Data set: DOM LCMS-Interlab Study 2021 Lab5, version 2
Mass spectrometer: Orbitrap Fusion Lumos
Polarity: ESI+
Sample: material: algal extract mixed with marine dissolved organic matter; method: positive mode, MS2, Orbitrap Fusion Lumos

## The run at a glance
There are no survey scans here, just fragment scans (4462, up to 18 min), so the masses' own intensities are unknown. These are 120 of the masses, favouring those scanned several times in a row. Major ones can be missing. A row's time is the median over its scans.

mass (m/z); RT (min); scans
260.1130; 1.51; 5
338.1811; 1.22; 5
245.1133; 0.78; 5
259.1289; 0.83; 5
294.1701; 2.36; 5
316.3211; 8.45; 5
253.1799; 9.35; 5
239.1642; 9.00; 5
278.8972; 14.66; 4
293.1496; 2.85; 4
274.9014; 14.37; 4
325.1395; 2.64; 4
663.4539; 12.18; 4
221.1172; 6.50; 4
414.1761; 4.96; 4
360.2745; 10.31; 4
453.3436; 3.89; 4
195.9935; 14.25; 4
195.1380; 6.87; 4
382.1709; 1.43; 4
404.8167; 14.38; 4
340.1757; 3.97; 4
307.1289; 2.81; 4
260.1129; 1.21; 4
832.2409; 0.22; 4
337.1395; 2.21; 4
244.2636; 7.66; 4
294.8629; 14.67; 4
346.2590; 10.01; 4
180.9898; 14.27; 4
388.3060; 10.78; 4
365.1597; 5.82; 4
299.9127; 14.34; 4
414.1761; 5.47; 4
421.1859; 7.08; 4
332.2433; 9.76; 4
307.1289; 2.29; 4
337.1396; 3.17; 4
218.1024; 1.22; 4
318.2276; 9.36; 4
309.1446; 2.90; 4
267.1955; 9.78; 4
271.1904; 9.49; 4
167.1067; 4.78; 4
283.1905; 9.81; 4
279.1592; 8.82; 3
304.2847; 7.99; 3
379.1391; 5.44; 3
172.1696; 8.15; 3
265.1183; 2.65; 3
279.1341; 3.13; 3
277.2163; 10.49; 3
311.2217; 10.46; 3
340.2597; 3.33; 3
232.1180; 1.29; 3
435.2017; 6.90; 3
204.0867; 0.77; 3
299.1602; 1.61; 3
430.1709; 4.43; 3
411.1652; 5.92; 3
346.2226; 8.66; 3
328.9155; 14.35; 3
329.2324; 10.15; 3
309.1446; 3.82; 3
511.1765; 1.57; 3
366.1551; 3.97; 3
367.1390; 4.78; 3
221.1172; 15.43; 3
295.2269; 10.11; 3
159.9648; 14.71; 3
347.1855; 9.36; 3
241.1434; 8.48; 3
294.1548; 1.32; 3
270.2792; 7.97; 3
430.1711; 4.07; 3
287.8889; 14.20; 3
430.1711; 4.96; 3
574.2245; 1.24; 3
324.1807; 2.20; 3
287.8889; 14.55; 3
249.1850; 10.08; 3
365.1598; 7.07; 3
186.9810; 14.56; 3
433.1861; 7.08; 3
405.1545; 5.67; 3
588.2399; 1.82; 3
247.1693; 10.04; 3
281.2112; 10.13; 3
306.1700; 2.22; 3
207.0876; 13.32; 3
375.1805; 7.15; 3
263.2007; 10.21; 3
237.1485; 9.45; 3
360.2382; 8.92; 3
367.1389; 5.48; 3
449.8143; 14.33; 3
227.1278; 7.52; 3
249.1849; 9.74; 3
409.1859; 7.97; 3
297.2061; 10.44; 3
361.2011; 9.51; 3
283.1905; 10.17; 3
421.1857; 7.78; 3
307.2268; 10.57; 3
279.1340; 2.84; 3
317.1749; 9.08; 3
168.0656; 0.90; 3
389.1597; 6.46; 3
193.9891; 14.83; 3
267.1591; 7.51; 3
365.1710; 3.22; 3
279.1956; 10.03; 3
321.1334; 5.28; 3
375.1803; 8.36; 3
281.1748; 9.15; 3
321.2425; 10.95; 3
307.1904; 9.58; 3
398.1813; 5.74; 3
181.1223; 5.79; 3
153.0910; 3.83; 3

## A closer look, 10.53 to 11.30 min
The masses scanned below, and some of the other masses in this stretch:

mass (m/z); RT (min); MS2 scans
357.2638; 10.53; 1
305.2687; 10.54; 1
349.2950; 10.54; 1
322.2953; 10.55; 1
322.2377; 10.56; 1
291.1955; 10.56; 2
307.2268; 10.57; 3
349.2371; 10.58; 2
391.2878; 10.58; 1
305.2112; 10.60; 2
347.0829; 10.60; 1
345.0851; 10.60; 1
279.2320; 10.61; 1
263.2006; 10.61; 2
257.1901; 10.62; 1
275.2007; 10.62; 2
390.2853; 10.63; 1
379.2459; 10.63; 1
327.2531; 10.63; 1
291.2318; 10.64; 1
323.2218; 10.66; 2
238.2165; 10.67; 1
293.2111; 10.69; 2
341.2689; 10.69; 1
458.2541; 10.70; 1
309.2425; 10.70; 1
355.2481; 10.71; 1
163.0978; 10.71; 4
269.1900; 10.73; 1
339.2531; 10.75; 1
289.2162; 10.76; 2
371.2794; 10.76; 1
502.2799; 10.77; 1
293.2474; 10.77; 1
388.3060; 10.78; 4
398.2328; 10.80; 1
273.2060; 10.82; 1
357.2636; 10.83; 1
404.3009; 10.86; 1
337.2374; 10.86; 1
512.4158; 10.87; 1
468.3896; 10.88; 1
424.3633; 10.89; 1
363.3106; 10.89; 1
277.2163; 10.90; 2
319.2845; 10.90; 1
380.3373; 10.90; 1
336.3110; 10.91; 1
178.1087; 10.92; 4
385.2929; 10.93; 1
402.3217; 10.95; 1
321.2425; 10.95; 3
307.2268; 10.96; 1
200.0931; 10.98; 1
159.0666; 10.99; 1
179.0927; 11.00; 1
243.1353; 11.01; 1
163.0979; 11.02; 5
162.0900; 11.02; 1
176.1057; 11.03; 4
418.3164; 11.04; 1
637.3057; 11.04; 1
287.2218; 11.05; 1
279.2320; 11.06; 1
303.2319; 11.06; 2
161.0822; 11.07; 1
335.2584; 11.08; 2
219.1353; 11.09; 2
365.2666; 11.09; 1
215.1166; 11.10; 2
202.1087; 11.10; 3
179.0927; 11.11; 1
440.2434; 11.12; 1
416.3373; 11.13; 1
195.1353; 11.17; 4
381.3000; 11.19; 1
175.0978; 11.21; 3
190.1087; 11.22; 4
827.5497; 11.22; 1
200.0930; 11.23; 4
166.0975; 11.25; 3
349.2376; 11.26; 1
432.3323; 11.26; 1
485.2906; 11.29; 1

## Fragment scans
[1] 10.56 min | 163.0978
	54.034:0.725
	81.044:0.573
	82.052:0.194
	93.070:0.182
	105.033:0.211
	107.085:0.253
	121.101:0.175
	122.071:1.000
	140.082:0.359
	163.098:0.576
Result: The ion is C8H11N4+. Estimated probability 1.00.

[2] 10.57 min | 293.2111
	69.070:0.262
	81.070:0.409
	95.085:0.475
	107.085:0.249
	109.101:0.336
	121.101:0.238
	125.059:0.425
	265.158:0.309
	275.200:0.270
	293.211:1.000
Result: The ion is C18H29O3+. Estimated probability 1.00.

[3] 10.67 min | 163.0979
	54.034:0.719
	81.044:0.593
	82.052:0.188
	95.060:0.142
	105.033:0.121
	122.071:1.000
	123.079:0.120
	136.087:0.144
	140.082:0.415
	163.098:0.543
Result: The ion is C8H11N4+. Estimated probability 1.00.

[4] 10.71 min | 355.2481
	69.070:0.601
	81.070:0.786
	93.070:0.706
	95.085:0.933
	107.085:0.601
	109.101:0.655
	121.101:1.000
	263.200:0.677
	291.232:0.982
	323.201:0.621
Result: Precursor loses CH2O2 + H2O to 291.232. Likely formula C20H34O5 ([M+H]+, ion C20H35O5+). This scan alone may not settle the call. Estimated probability 0.88.

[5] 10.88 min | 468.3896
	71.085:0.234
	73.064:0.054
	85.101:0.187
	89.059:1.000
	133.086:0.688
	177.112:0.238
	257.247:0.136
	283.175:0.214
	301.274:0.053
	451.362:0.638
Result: Precursor loses NH3 to 451.362. Likely formula C24H50O7 ([M+NH4]+, ion C24H54NO7+). Estimated probability 0.79.
Candidates for C24H50O7 [M+NH4]+, with the chance of each: Hexaethylene glycol monododecyl ether, CCCCCCCCCCCCOCCOCCOCCOCCOCCOCCO: 38%; CCCCCCCCCCC(C)OCCOCCOCCOCCOCCOCCO (in silico): 5%; none of these: 57%

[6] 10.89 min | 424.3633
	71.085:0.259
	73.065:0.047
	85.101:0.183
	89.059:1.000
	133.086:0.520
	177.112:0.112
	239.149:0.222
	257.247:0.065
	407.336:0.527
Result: Precursor loses NH3 to 407.336. Likely Laureth-5, CCCCCCCCCCCCOCCOCCOCCOCCOCCO or a close isomer (C22H46O6, [M+NH4]+). Estimated probability 0.81. Class: Organooxygen compounds.

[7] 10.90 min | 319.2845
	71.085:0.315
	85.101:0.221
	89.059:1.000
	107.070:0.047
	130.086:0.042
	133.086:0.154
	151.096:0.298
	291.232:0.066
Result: Level 2: Triethylene Glycol Monododecyl Ether | C18H38O4 | [M+H]+ | C(COCCOCCCCCCCCCCCC)OCCO Chain isomers are possible.

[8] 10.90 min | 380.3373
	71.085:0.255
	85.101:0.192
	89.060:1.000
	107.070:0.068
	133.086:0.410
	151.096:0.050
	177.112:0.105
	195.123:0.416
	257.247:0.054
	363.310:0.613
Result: Precursor loses NH3 to 363.310. Likely 3,6,9,12-Tetraoxatetracosan-1-ol, CCCCCCCCCCCCOCCOCCOCCOCCO or a close isomer (C20H42O5, [M+NH4]+). Estimated probability 0.82.

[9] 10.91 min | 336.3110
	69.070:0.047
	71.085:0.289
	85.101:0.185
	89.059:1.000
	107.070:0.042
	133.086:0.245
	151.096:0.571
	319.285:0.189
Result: Comes out with scan 7, and together they fit one molecule, C18H38O4, as [M+H]+ there and [M+NH4]+ here. Precursor loses NH3 to 319.285. Likely Triethylene Glycol Monododecyl Ether, CCCCCCCCCCCCOCCOCCOCCO or a close isomer (C18H38O4, [M+NH4]+). Estimated probability 0.70. Class: Organooxygen compounds.

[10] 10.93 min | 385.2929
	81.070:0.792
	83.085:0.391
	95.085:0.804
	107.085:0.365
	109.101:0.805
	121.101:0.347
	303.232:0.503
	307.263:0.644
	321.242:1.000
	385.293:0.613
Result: Comes out with scan 8, and together they fit one molecule, C20H42O5, as [M+NH4]+ there and [M+Na]+ here. So this ion is probably C20H42NaO5+.

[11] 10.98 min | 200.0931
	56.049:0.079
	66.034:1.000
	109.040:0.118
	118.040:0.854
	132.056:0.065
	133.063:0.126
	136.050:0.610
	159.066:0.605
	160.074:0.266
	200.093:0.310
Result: The ion is C10H10N5+. Estimated probability 1.00.

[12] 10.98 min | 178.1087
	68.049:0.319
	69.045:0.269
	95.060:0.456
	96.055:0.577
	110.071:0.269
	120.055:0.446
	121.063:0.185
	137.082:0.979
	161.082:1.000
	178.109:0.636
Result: The ion is C8H12N5+. Estimated probability 1.00.

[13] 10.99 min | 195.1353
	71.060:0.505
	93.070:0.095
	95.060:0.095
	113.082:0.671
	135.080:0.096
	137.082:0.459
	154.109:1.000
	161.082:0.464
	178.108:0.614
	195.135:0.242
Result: The ion is C8H15N6+. Estimated probability 0.99.

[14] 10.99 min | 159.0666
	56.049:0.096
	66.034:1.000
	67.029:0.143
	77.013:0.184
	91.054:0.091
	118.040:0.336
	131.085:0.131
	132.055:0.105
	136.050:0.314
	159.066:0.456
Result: The ion is C8H7N4+. Estimated probability 0.94.

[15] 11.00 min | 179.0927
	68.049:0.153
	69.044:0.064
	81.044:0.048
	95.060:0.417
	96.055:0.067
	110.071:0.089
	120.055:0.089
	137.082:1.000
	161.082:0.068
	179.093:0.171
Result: The ion is C8H11N4O+. Estimated probability 1.00.

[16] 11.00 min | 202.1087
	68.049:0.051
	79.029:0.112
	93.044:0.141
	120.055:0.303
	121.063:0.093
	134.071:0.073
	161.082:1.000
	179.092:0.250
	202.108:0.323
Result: The ion is C10H12N5+. Estimated probability 0.99.

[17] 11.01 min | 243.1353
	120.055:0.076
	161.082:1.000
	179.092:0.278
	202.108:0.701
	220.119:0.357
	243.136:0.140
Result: The ion is C12H15N6+. This ion alone may not settle the call. Estimated probability 0.97.

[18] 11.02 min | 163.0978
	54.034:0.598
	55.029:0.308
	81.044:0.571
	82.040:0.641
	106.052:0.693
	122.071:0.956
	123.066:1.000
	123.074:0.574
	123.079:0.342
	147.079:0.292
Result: The ion is C8H11N4+. Estimated probability 0.96.

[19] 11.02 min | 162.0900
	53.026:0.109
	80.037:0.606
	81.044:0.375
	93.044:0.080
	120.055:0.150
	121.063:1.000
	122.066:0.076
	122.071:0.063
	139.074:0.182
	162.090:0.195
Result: Low-mass fragments fit 122.071 C6H8N3+, 120.055 C6H6N3+, 93.044 C5H5N2+.

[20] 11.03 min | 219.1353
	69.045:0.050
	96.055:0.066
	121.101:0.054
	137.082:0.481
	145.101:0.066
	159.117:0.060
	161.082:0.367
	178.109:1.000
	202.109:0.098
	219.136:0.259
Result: The ion is C10H15N6+. Estimated probability 1.00.

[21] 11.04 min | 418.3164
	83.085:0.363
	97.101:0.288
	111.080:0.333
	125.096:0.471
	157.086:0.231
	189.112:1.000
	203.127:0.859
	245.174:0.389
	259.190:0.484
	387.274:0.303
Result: Precursor loses CH5N to 387.274. Likely formula C22H40O6 ([M+NH4]+, ion C22H44NO6+). Estimated probability 0.87.

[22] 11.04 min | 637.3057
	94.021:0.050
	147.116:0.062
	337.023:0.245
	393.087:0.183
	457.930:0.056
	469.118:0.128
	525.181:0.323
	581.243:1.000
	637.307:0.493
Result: Low-mass fragments fit 147.116 C11H15+. Formula candidates: C29H49O15+, score 0.57. Top candidate: [M+H]+ of C29H48O15.

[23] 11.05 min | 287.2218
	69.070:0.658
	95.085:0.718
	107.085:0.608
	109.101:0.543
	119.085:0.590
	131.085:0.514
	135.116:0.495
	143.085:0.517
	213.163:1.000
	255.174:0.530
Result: Likely formula C16H30O4 ([M+H]+, ion C16H31O4+). Estimated probability 0.84.

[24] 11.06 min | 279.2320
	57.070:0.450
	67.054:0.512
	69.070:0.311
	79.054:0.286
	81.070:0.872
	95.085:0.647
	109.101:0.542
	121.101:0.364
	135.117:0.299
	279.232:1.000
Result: The ion is C18H31O2+. Estimated probability 1.00. Class: Fatty Acyls.

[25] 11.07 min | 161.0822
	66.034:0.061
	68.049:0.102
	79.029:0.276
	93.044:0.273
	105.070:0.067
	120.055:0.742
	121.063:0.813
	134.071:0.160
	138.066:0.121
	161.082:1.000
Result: The ion is C8H9N4+. Estimated probability 1.00.

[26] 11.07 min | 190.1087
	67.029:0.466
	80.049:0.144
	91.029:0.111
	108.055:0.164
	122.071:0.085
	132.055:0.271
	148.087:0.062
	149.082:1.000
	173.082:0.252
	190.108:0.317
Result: The ion is C9H12N5+. Estimated probability 0.99.

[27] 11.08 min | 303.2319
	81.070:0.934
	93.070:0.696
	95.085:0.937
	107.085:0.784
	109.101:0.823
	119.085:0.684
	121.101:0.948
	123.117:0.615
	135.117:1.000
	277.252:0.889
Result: The ion is C20H31O2+. Estimated probability 1.00.
Candidates for C20H30O2 [M+H]+, with the chance of each: Norethandrolone, CCC1(O)CCC2C3CCC4=CC(=O)CCC4C3CCC21C: 12%; CC1=CCC(=O)C(C)=CC2C(CCC(C)CC(=O)C1)C2(C)C: 3%; none of these: 85%

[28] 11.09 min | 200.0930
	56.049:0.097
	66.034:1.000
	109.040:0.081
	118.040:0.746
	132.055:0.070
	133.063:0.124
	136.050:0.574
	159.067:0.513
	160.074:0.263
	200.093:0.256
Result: The ion is C10H10N5+. Estimated probability 1.00.

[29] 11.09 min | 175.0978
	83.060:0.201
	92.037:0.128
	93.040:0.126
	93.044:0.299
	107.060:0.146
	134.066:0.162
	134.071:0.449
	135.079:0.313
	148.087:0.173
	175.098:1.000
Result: The ion is C9H11N4+. Estimated probability 0.99.

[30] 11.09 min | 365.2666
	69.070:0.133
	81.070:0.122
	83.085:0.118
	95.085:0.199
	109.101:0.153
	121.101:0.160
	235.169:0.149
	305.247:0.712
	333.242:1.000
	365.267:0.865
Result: Low-mass fragments fit 121.101 C9H13+, 109.101 C8H13+, 95.085 C7H11+, 81.070 C6H9+, 69.070 C5H9+.

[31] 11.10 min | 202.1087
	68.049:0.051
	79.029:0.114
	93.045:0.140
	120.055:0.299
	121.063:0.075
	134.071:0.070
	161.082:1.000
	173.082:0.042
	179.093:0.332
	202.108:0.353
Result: The ion is C10H12N5+. Estimated probability 0.99.

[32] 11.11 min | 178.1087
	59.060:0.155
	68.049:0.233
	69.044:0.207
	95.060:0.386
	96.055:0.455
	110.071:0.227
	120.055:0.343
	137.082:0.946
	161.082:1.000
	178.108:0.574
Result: The ion is C8H12N5+. Estimated probability 1.00.

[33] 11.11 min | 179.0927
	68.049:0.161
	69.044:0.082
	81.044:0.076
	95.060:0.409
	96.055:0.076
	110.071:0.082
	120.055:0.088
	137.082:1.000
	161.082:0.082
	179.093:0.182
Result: The ion is C8H11N4O+. Estimated probability 1.00.

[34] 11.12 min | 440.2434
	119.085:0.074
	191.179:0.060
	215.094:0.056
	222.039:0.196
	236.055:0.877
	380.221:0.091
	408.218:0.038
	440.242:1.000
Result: Precursor loses C2H4O2 to 380.221. Low-mass fragments fit 119.085 C9H11+. Formula candidates: C26H34NO5+, score 0.74.

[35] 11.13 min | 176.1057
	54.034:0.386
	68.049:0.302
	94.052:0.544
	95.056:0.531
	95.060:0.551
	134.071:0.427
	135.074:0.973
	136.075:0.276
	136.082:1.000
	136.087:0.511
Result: Low-mass fragments fit 136.087 C7H10N3+, 134.071 C7H8N3+, 68.049 C4H6N+, 54.034 C3H4N+.

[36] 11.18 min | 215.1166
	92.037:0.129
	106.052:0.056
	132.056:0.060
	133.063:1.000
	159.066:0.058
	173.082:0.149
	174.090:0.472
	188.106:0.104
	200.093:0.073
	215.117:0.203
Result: Precursor loses HCN to 188.106. Low-mass fragments fit 173.082 C9H9N4+, 159.066 C8H7N4+.

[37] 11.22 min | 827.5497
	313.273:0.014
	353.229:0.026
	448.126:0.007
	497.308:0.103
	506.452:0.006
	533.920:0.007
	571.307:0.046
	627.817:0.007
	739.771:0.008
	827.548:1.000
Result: Ion formula probably C43H80NaO13+. Estimated probability 0.67.

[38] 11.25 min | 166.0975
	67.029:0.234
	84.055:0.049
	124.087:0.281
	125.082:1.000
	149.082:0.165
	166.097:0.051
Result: Precursor loses C2H2O to 124.087. Ion formula probably C8H12N3O+. The call may need more than this one scan. Much of the strong signal is not assigned to this ion.

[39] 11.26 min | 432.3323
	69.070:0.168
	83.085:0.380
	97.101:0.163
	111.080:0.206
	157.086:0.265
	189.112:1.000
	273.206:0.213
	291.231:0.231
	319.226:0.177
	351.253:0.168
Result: Likely formula C23H42O6 ([M+NH4]+, ion C23H46NO6+). Estimated probability 0.78.

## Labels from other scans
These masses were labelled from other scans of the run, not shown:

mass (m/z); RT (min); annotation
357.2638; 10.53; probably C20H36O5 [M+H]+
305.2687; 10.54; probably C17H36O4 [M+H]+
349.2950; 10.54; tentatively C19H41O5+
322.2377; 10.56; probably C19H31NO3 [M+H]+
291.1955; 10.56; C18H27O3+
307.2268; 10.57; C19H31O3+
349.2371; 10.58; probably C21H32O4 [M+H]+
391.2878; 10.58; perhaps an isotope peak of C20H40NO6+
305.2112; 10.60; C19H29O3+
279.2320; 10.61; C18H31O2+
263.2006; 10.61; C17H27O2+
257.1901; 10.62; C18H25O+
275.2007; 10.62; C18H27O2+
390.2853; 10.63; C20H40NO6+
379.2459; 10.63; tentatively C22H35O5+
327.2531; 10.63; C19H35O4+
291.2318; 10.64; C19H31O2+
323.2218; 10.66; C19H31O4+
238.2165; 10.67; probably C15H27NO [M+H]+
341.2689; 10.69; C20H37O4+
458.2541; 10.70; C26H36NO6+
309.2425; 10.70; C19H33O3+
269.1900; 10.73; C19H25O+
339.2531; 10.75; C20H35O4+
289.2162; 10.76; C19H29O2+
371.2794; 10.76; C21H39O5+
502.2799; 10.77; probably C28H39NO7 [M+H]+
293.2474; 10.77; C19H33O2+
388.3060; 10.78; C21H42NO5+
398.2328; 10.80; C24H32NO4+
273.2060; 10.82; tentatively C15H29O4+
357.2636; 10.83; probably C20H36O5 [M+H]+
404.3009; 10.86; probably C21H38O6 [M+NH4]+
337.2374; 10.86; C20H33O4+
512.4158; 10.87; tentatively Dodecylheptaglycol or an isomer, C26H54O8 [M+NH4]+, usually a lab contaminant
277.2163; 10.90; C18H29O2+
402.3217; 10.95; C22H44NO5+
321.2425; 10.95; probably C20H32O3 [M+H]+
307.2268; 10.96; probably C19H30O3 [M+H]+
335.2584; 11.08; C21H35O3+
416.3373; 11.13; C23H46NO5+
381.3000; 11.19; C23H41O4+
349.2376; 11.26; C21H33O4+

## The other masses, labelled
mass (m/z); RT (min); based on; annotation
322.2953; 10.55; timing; probably [M+NH4]+ of the molecule that gives 305.2687 (C17H36O4)
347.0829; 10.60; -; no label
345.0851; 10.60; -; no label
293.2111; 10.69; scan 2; C18H29O3+
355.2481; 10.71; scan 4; probably C20H34O5 [M+H]+
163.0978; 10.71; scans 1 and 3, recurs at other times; C8H11N4+ (perhaps background, or a peak's tail)
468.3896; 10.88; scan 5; probably C24H50O7 [M+NH4]+, in a PEG-type series, so probably a contaminant
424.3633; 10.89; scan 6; likely Laureth-5 or an isomer, C22H46O6 [M+NH4]+, usually a lab contaminant
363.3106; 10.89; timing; probably [M+H]+ of the molecule that gives 380.3373 (likely 3,6,9,12-Tetraoxatetracosan-1-ol or an isomer), usually a lab contaminant
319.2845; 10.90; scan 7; putatively Triethylene Glycol Monododecyl Ether or an isomer, C18H38O4 [M+H]+, usually a lab contaminant
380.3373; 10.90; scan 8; likely 3,6,9,12-Tetraoxatetracosan-1-ol or an isomer, C20H42O5 [M+NH4]+, usually a lab contaminant
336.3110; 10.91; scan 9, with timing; probably [M+NH4]+ of the molecule that gives 319.2845 (putatively Triethylene Glycol Monododecyl Ether or an isomer), usually a lab contaminant
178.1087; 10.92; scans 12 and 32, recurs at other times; C8H12N5+ (perhaps background, or a peak's tail)
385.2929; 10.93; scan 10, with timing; probably [M+Na]+ of the molecule that gives 380.3373 (likely 3,6,9,12-Tetraoxatetracosan-1-ol or an isomer), usually a lab contaminant
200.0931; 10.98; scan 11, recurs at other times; C10H10N5+ (perhaps background, or a peak's tail)
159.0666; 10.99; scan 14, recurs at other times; C8H7N4+ (perhaps background, or a peak's tail)
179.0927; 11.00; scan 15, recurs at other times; C8H11N4O+ (perhaps background, or a peak's tail)
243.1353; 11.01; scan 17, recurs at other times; probably C12H15N6+ (perhaps background, or a peak's tail)
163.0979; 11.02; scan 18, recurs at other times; C8H11N4+ (perhaps background, or a peak's tail)
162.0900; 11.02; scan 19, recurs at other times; no label (perhaps background, or a peak's tail)
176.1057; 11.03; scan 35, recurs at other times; no label (perhaps background, or a peak's tail)
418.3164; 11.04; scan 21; probably C22H40O6 [M+NH4]+
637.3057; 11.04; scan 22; no label
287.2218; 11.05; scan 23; probably C16H30O4 [M+H]+
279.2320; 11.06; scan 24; C18H31O2+
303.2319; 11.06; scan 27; C20H31O2+
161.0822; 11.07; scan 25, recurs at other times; C8H9N4+ (perhaps background, or a peak's tail)
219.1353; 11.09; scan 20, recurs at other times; C10H15N6+ (perhaps background, or a peak's tail)
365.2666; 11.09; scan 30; no label
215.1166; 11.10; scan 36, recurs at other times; no label (perhaps background, or a peak's tail)
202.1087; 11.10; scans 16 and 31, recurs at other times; C10H12N5+ (perhaps background, or a peak's tail)
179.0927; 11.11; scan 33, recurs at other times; C8H11N4O+ (perhaps background, or a peak's tail)
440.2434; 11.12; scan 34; no label
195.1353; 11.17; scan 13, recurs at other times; C8H15N6+ (perhaps background, or a peak's tail)
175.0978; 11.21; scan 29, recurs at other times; C9H11N4+ (perhaps background, or a peak's tail)
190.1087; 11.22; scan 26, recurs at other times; C9H12N5+ (perhaps background, or a peak's tail)
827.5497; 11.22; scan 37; tentatively C43H80NaO13+
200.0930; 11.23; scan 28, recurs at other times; C10H10N5+ (perhaps background, or a peak's tail)
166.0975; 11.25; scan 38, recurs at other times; tentatively C8H12N3O+ (the spectrum may be mixed) (perhaps background, or a peak's tail)
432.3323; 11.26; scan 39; probably C23H42O6 [M+NH4]+
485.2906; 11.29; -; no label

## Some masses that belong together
- At 10.54 min, 2 masses probably come from one molecule, C17H36O4: 305.2687 [M+H]+ and 322.2953 [M+NH4]+.
- At 10.90 min, 2 masses probably come from one molecule, putatively Triethylene Glycol Monododecyl Ether or an isomer (C18H38O4), usually a lab contaminant: 319.2845 [M+H]+ and 336.3110 [M+NH4]+.
- At 10.90 min, 3 masses probably come from one molecule, likely 3,6,9,12-Tetraoxatetracosan-1-ol or an isomer (C20H42O5), usually a lab contaminant: 380.3373 [M+NH4]+, 363.3106 [M+H]+ and 385.2929 [M+Na]+.